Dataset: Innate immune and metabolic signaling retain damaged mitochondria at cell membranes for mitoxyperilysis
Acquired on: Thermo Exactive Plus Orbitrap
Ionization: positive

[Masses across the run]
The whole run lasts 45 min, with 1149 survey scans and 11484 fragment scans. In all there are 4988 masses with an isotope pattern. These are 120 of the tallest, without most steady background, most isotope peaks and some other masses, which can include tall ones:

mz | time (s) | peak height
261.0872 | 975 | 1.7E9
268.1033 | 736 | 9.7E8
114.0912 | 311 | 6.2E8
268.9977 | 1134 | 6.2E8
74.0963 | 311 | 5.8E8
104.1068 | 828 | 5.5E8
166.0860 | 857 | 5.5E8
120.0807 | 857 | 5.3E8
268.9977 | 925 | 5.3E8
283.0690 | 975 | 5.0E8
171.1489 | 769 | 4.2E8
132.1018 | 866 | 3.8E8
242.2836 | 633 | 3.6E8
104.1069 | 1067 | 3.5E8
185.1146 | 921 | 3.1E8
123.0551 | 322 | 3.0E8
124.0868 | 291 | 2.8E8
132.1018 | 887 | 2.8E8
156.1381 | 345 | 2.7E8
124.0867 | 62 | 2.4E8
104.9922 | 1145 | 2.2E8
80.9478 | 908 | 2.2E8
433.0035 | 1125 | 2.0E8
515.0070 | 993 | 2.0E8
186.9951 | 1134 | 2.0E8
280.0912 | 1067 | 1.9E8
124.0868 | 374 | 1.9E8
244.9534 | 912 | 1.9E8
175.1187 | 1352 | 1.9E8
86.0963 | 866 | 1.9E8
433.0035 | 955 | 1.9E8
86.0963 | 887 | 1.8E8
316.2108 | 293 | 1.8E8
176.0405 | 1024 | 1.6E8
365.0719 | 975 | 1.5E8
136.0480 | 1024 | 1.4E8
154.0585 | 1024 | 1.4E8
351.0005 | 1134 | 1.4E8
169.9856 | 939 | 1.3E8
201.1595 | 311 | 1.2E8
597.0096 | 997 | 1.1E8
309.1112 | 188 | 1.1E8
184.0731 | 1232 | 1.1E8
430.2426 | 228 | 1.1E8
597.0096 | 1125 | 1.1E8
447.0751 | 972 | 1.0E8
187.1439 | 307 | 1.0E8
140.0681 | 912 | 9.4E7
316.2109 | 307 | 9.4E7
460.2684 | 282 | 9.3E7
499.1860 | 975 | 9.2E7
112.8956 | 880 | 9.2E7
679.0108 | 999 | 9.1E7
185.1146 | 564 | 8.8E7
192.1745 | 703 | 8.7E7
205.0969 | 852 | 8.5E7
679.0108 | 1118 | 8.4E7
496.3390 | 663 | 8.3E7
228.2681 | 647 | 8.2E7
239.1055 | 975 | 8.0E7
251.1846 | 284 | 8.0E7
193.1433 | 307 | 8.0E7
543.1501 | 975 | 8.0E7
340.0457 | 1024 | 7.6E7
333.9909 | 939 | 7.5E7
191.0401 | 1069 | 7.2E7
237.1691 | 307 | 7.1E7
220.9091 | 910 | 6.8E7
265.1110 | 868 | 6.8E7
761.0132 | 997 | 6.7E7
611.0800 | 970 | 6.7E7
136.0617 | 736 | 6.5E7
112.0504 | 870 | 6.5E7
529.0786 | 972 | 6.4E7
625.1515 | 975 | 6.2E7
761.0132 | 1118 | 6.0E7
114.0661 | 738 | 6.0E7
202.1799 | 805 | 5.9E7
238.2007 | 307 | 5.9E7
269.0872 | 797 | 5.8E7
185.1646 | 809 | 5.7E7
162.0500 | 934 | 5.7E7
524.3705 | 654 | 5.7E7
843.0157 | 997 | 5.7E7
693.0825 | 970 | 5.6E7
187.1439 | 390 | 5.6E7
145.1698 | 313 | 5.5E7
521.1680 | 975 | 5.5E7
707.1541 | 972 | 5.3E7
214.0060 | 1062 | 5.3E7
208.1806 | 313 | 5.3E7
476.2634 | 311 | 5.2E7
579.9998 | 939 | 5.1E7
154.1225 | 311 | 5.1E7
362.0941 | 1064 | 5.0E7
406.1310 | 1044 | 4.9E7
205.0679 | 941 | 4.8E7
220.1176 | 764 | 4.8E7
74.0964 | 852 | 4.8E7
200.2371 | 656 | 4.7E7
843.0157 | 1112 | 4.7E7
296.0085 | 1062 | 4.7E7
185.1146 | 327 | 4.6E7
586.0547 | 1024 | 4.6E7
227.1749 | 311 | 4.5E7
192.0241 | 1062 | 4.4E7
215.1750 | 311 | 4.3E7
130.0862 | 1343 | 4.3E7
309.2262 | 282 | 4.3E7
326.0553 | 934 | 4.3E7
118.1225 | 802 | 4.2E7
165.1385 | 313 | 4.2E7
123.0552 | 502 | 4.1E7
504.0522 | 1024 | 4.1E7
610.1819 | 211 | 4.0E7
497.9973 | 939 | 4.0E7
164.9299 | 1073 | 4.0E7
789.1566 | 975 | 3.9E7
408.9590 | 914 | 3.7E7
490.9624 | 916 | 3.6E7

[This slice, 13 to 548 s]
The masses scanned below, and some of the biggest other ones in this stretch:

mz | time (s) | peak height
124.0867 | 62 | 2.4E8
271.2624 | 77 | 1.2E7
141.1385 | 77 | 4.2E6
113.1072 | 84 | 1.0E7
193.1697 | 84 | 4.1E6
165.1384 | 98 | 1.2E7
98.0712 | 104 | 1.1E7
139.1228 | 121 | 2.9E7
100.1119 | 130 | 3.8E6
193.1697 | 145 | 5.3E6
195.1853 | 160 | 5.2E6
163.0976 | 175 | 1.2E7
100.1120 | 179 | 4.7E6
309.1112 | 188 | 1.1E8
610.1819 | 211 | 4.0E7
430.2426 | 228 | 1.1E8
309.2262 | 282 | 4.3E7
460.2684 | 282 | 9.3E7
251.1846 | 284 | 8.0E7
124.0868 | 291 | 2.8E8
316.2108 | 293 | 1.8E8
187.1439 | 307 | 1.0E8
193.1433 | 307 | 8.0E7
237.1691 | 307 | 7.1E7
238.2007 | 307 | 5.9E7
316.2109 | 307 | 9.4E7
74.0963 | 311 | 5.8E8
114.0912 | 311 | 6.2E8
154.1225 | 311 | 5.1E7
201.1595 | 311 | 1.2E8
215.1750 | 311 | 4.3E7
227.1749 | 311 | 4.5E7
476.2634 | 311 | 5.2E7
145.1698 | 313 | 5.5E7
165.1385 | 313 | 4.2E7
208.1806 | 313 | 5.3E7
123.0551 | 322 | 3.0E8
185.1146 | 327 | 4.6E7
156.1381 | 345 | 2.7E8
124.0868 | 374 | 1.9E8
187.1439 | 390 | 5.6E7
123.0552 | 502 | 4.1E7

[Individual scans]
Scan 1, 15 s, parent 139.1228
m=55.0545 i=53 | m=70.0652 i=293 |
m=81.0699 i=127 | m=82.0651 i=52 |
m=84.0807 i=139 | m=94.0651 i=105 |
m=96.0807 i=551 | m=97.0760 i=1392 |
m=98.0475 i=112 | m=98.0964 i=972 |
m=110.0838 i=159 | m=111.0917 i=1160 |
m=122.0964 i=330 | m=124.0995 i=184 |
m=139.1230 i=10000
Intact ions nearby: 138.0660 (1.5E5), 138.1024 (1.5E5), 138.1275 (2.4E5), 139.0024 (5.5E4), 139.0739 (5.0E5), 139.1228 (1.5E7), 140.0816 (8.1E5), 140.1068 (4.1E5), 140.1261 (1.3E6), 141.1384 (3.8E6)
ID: The ion is C8H15N2+.

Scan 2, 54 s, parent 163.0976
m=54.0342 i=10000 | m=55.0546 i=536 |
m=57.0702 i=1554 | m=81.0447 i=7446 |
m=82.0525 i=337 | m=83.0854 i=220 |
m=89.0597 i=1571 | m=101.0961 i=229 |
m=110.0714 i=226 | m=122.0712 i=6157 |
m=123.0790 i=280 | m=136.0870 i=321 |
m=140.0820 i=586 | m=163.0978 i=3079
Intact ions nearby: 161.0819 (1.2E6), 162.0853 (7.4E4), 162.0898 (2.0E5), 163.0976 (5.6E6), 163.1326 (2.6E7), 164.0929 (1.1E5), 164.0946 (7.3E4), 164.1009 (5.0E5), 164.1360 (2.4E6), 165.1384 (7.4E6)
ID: Peaks explained: 81.0447 C4H5N2+, 54.0342 C3H4N+. The ion is C8H11N4+.

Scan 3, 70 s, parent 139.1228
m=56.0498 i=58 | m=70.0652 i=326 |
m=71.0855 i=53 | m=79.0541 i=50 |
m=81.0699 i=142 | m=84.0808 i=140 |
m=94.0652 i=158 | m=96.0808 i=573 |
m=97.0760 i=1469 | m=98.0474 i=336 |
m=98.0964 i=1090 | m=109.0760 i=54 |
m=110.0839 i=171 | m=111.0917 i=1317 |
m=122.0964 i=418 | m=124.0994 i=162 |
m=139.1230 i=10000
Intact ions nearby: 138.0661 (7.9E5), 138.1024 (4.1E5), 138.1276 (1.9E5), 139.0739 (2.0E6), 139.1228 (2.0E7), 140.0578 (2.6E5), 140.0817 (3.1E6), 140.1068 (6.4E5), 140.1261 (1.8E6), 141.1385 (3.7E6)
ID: Assigned ions: 111.0917 C6H11N2+, 98.0964 C6H12N+, 97.0760 C5H9N2+, 96.0808 C6H10N+. The ion is C8H15N2+.

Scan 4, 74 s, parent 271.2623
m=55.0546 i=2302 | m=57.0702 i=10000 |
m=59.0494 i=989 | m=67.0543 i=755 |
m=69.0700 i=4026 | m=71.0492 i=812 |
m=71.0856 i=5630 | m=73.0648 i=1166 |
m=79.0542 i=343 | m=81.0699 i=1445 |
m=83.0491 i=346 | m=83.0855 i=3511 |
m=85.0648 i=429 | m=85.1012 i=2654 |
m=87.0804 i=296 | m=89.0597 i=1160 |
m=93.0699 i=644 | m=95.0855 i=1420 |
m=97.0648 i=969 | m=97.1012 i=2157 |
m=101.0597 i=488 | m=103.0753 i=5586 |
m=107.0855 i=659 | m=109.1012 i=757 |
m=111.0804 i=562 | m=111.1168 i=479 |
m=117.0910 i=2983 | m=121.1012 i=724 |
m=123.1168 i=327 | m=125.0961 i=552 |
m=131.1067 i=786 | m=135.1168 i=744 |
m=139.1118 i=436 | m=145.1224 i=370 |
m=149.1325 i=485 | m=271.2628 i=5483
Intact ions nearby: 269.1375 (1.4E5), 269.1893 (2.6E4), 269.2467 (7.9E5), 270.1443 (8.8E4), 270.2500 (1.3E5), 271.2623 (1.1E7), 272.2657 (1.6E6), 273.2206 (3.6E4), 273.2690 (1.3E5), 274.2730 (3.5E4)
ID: Assigned ions: 117.0910 C6H13O2+, 103.0753 C5H11O2+, 83.0855 C6H11+, 71.0856 C5H11+, 69.0700 C5H9+, 57.0702 C4H9+. Ion C17H35O2+, likely [M+H]+ of C17H34O2; structure open. Class: Fatty Acyls.
Chance of each structure for C17H34O2 [M+H]+:
Methyl hexadecanoate, CCCCCCCCCCCCCCCC(=O)OC, p=19%
not listed, p=81%

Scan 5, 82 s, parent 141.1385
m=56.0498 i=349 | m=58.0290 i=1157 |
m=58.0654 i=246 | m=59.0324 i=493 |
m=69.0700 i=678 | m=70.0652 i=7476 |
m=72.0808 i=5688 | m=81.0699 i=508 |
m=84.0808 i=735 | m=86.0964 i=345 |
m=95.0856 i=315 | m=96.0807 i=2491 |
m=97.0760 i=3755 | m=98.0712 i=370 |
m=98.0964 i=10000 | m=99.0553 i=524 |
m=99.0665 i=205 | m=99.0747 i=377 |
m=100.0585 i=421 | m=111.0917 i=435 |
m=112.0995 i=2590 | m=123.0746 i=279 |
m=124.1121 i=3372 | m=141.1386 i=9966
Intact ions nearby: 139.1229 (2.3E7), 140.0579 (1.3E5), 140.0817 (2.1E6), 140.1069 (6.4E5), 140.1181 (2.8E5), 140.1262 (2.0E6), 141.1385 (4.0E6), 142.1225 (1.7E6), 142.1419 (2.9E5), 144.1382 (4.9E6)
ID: Assigned ions: 98.0964 C6H12N+, 97.0760 C5H9N2+, 72.0808 C4H10N+, 70.0652 C4H8N+. The ion is C8H17N2+.

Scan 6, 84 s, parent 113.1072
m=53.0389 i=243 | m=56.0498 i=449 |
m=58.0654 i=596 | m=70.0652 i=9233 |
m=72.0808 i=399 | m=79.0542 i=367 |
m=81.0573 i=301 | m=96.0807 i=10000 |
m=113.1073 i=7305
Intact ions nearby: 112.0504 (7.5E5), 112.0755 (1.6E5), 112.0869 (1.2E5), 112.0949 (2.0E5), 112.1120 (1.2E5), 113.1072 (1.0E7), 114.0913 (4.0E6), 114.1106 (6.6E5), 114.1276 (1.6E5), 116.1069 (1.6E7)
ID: Assigned ions: 96.0807 C6H10N+, 70.0652 C4H8N+. The ion is C6H13N2+.

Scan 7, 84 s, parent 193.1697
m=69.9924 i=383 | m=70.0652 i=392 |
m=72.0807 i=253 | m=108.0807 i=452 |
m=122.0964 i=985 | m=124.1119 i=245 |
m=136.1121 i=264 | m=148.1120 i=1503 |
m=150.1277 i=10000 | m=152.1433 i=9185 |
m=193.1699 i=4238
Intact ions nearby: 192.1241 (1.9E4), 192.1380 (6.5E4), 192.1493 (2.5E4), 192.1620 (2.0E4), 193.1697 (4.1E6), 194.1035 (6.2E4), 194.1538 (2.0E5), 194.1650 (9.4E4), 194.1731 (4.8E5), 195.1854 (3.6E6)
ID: Fragments: 152.1433 C10H18N+, 150.1277 C10H16N+, 148.1120 C10H14N+, 122.0964 C8H12N+. Best ion formula, uncertain: C12H21N2+.

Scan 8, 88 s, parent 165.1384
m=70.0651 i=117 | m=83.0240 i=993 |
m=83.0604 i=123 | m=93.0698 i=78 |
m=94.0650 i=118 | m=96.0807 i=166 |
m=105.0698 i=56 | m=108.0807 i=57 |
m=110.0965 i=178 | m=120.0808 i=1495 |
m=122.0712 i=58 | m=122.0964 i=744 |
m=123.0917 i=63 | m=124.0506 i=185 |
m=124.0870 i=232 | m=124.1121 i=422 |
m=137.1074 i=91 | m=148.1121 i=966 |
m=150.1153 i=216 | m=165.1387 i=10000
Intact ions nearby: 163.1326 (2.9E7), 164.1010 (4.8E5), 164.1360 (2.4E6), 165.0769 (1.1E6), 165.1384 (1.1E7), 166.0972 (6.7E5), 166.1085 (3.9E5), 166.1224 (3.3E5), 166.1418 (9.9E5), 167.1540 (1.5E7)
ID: Assigned product ions: 148.1121 C10H14N+, 122.0964 C8H12N+, 120.0808 C8H10N+. The ion is C10H17N2+.

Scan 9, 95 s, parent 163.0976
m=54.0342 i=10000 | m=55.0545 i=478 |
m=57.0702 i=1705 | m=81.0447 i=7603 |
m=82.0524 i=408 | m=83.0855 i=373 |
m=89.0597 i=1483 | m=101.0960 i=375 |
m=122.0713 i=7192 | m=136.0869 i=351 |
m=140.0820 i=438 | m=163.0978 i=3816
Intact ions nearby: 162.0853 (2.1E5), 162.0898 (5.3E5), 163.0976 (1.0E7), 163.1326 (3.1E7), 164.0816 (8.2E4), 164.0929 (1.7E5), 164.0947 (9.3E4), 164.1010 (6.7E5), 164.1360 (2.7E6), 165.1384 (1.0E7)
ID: Peaks explained: 81.0447 C4H5N2+, 54.0342 C3H4N+. The ion is C8H11N4+.

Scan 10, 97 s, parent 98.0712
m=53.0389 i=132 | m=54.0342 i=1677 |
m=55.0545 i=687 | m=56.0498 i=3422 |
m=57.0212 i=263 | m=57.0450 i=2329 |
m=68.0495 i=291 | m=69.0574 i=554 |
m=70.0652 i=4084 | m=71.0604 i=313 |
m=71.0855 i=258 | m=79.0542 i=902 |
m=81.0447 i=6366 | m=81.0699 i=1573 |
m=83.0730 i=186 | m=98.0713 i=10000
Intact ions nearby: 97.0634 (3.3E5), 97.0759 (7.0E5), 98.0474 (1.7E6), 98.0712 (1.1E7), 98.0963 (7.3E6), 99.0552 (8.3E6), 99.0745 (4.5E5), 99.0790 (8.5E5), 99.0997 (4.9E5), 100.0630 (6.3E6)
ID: Fragment formulas: 81.0447 C4H5N2+, 57.0450 C2H5N2+, 56.0498 C3H6N+. Best ion formula, uncertain: C4H8N3+.

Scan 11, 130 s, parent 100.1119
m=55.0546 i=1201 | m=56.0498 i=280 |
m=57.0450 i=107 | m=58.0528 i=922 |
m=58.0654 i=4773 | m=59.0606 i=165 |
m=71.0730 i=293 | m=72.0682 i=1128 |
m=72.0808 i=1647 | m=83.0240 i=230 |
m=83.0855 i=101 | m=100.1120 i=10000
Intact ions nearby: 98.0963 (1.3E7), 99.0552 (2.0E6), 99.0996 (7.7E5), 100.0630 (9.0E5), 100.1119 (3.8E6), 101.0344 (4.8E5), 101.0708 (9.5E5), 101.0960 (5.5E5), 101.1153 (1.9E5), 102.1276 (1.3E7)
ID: Fragments: 72.0808 C4H10N+, 58.0654 C3H8N+, 56.0498 C3H6N+, 55.0546 C4H7+. Ion C6H14N+, likely [M+H]+ of C6H13N; structure open.

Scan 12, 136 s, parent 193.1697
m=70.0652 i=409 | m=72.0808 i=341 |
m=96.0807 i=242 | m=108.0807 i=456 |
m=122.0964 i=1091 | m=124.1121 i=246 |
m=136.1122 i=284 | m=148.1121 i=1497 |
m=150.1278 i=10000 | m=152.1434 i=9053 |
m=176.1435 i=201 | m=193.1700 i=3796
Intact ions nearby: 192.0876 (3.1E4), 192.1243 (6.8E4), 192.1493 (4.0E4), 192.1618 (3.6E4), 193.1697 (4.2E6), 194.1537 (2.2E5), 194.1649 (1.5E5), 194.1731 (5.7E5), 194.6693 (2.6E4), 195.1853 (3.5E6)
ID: Assigned ions: 152.1434 C10H18N+, 150.1278 C10H16N+, 148.1121 C10H14N+, 122.0964 C8H12N+, 108.0807 C7H10N+, 70.0652 C4H8N+. Best ion formula, uncertain: C12H21N2+.

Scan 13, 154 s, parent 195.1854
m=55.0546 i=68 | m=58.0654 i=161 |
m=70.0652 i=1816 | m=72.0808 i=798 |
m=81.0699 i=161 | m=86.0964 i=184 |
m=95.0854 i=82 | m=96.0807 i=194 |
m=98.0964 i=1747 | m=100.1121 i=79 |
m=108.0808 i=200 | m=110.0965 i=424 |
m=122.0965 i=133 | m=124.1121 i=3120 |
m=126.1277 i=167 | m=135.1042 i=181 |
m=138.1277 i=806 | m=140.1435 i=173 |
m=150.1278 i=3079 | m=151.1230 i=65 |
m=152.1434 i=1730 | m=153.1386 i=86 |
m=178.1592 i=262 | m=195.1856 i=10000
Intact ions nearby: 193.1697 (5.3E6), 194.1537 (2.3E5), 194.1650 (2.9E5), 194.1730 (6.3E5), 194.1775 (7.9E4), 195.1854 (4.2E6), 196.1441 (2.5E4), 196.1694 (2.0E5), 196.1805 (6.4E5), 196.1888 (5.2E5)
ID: Fragments: 152.1434 C10H18N+, 150.1278 C10H16N+, 138.1277 C9H16N+, 124.1121 C8H14N+, 98.0964 C6H12N+, 70.0652 C4H8N+. The ion is C12H23N2+.

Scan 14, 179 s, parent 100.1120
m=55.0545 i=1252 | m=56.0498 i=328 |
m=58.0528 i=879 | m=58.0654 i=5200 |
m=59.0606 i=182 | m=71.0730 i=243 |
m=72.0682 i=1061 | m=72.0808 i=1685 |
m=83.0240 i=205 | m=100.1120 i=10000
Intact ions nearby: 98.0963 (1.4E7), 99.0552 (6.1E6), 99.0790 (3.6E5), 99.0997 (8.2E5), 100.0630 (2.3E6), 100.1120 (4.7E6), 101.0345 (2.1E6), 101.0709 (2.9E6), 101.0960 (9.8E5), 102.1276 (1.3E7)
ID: Fragment formulas: 72.0808 C4H10N+, 58.0654 C3H8N+, 55.0545 C4H7+. Ion C6H14N+, likely [M+H]+ of C6H13N; structure open.

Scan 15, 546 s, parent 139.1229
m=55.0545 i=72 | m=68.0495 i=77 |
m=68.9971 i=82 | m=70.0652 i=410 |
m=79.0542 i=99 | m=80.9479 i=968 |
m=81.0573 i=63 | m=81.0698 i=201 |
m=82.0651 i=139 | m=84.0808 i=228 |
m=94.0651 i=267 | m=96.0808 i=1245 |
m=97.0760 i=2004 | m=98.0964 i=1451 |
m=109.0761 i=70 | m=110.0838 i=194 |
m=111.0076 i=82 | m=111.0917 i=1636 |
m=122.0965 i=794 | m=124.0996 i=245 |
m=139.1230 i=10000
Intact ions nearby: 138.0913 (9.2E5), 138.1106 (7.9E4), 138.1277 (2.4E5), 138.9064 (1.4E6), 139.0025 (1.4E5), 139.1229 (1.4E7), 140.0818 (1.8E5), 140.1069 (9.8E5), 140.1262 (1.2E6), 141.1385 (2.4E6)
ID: Fragment formulas: 111.0917 C6H11N2+, 98.0964 C6H12N+, 97.0760 C5H9N2+. The ion is C8H15N2+.

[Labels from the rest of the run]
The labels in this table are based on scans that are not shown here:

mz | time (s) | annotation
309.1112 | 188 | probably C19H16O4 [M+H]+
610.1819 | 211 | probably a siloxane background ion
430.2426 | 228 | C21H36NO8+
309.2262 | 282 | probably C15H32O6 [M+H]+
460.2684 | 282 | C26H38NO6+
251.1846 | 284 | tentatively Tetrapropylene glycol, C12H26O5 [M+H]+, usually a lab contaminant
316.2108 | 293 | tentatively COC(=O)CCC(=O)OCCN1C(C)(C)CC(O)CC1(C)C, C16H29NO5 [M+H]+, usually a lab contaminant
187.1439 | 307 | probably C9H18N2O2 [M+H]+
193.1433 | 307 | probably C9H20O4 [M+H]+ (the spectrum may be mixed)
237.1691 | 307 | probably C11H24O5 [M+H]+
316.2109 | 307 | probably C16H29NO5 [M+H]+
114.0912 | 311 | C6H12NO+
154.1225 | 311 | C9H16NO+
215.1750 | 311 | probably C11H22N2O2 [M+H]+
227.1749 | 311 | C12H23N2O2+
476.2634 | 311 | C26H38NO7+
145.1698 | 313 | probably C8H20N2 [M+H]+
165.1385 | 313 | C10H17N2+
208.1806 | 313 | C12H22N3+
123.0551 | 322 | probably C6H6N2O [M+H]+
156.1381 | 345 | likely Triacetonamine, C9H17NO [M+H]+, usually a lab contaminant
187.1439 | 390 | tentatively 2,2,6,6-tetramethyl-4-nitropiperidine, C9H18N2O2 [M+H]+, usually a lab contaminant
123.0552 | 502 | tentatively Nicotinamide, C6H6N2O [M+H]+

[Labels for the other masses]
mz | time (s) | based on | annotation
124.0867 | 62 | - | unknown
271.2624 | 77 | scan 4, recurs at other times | probably C17H34O2 [M+H]+ (perhaps background, or a peak's tail)
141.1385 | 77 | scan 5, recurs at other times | C8H17N2+ (perhaps background, or a peak's tail)
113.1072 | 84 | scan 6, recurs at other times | C6H13N2+ (perhaps background, or a peak's tail)
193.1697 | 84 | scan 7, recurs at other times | tentatively C12H21N2+ (perhaps background, or a peak's tail)
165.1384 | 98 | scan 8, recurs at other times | C10H17N2+ (perhaps background, or a peak's tail)
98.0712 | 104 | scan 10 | tentatively C4H8N3+
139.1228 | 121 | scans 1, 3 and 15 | C8H15N2+
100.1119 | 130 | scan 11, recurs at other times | probably C6H13N [M+H]+ (perhaps background, or a peak's tail)
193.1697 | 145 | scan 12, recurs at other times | tentatively C12H21N2+ (perhaps background, or a peak's tail)
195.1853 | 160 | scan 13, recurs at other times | C12H23N2+ (perhaps background, or a peak's tail)
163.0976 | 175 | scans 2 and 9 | C8H11N4+
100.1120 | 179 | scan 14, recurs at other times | probably C6H13N [M+H]+ (perhaps background, or a peak's tail)
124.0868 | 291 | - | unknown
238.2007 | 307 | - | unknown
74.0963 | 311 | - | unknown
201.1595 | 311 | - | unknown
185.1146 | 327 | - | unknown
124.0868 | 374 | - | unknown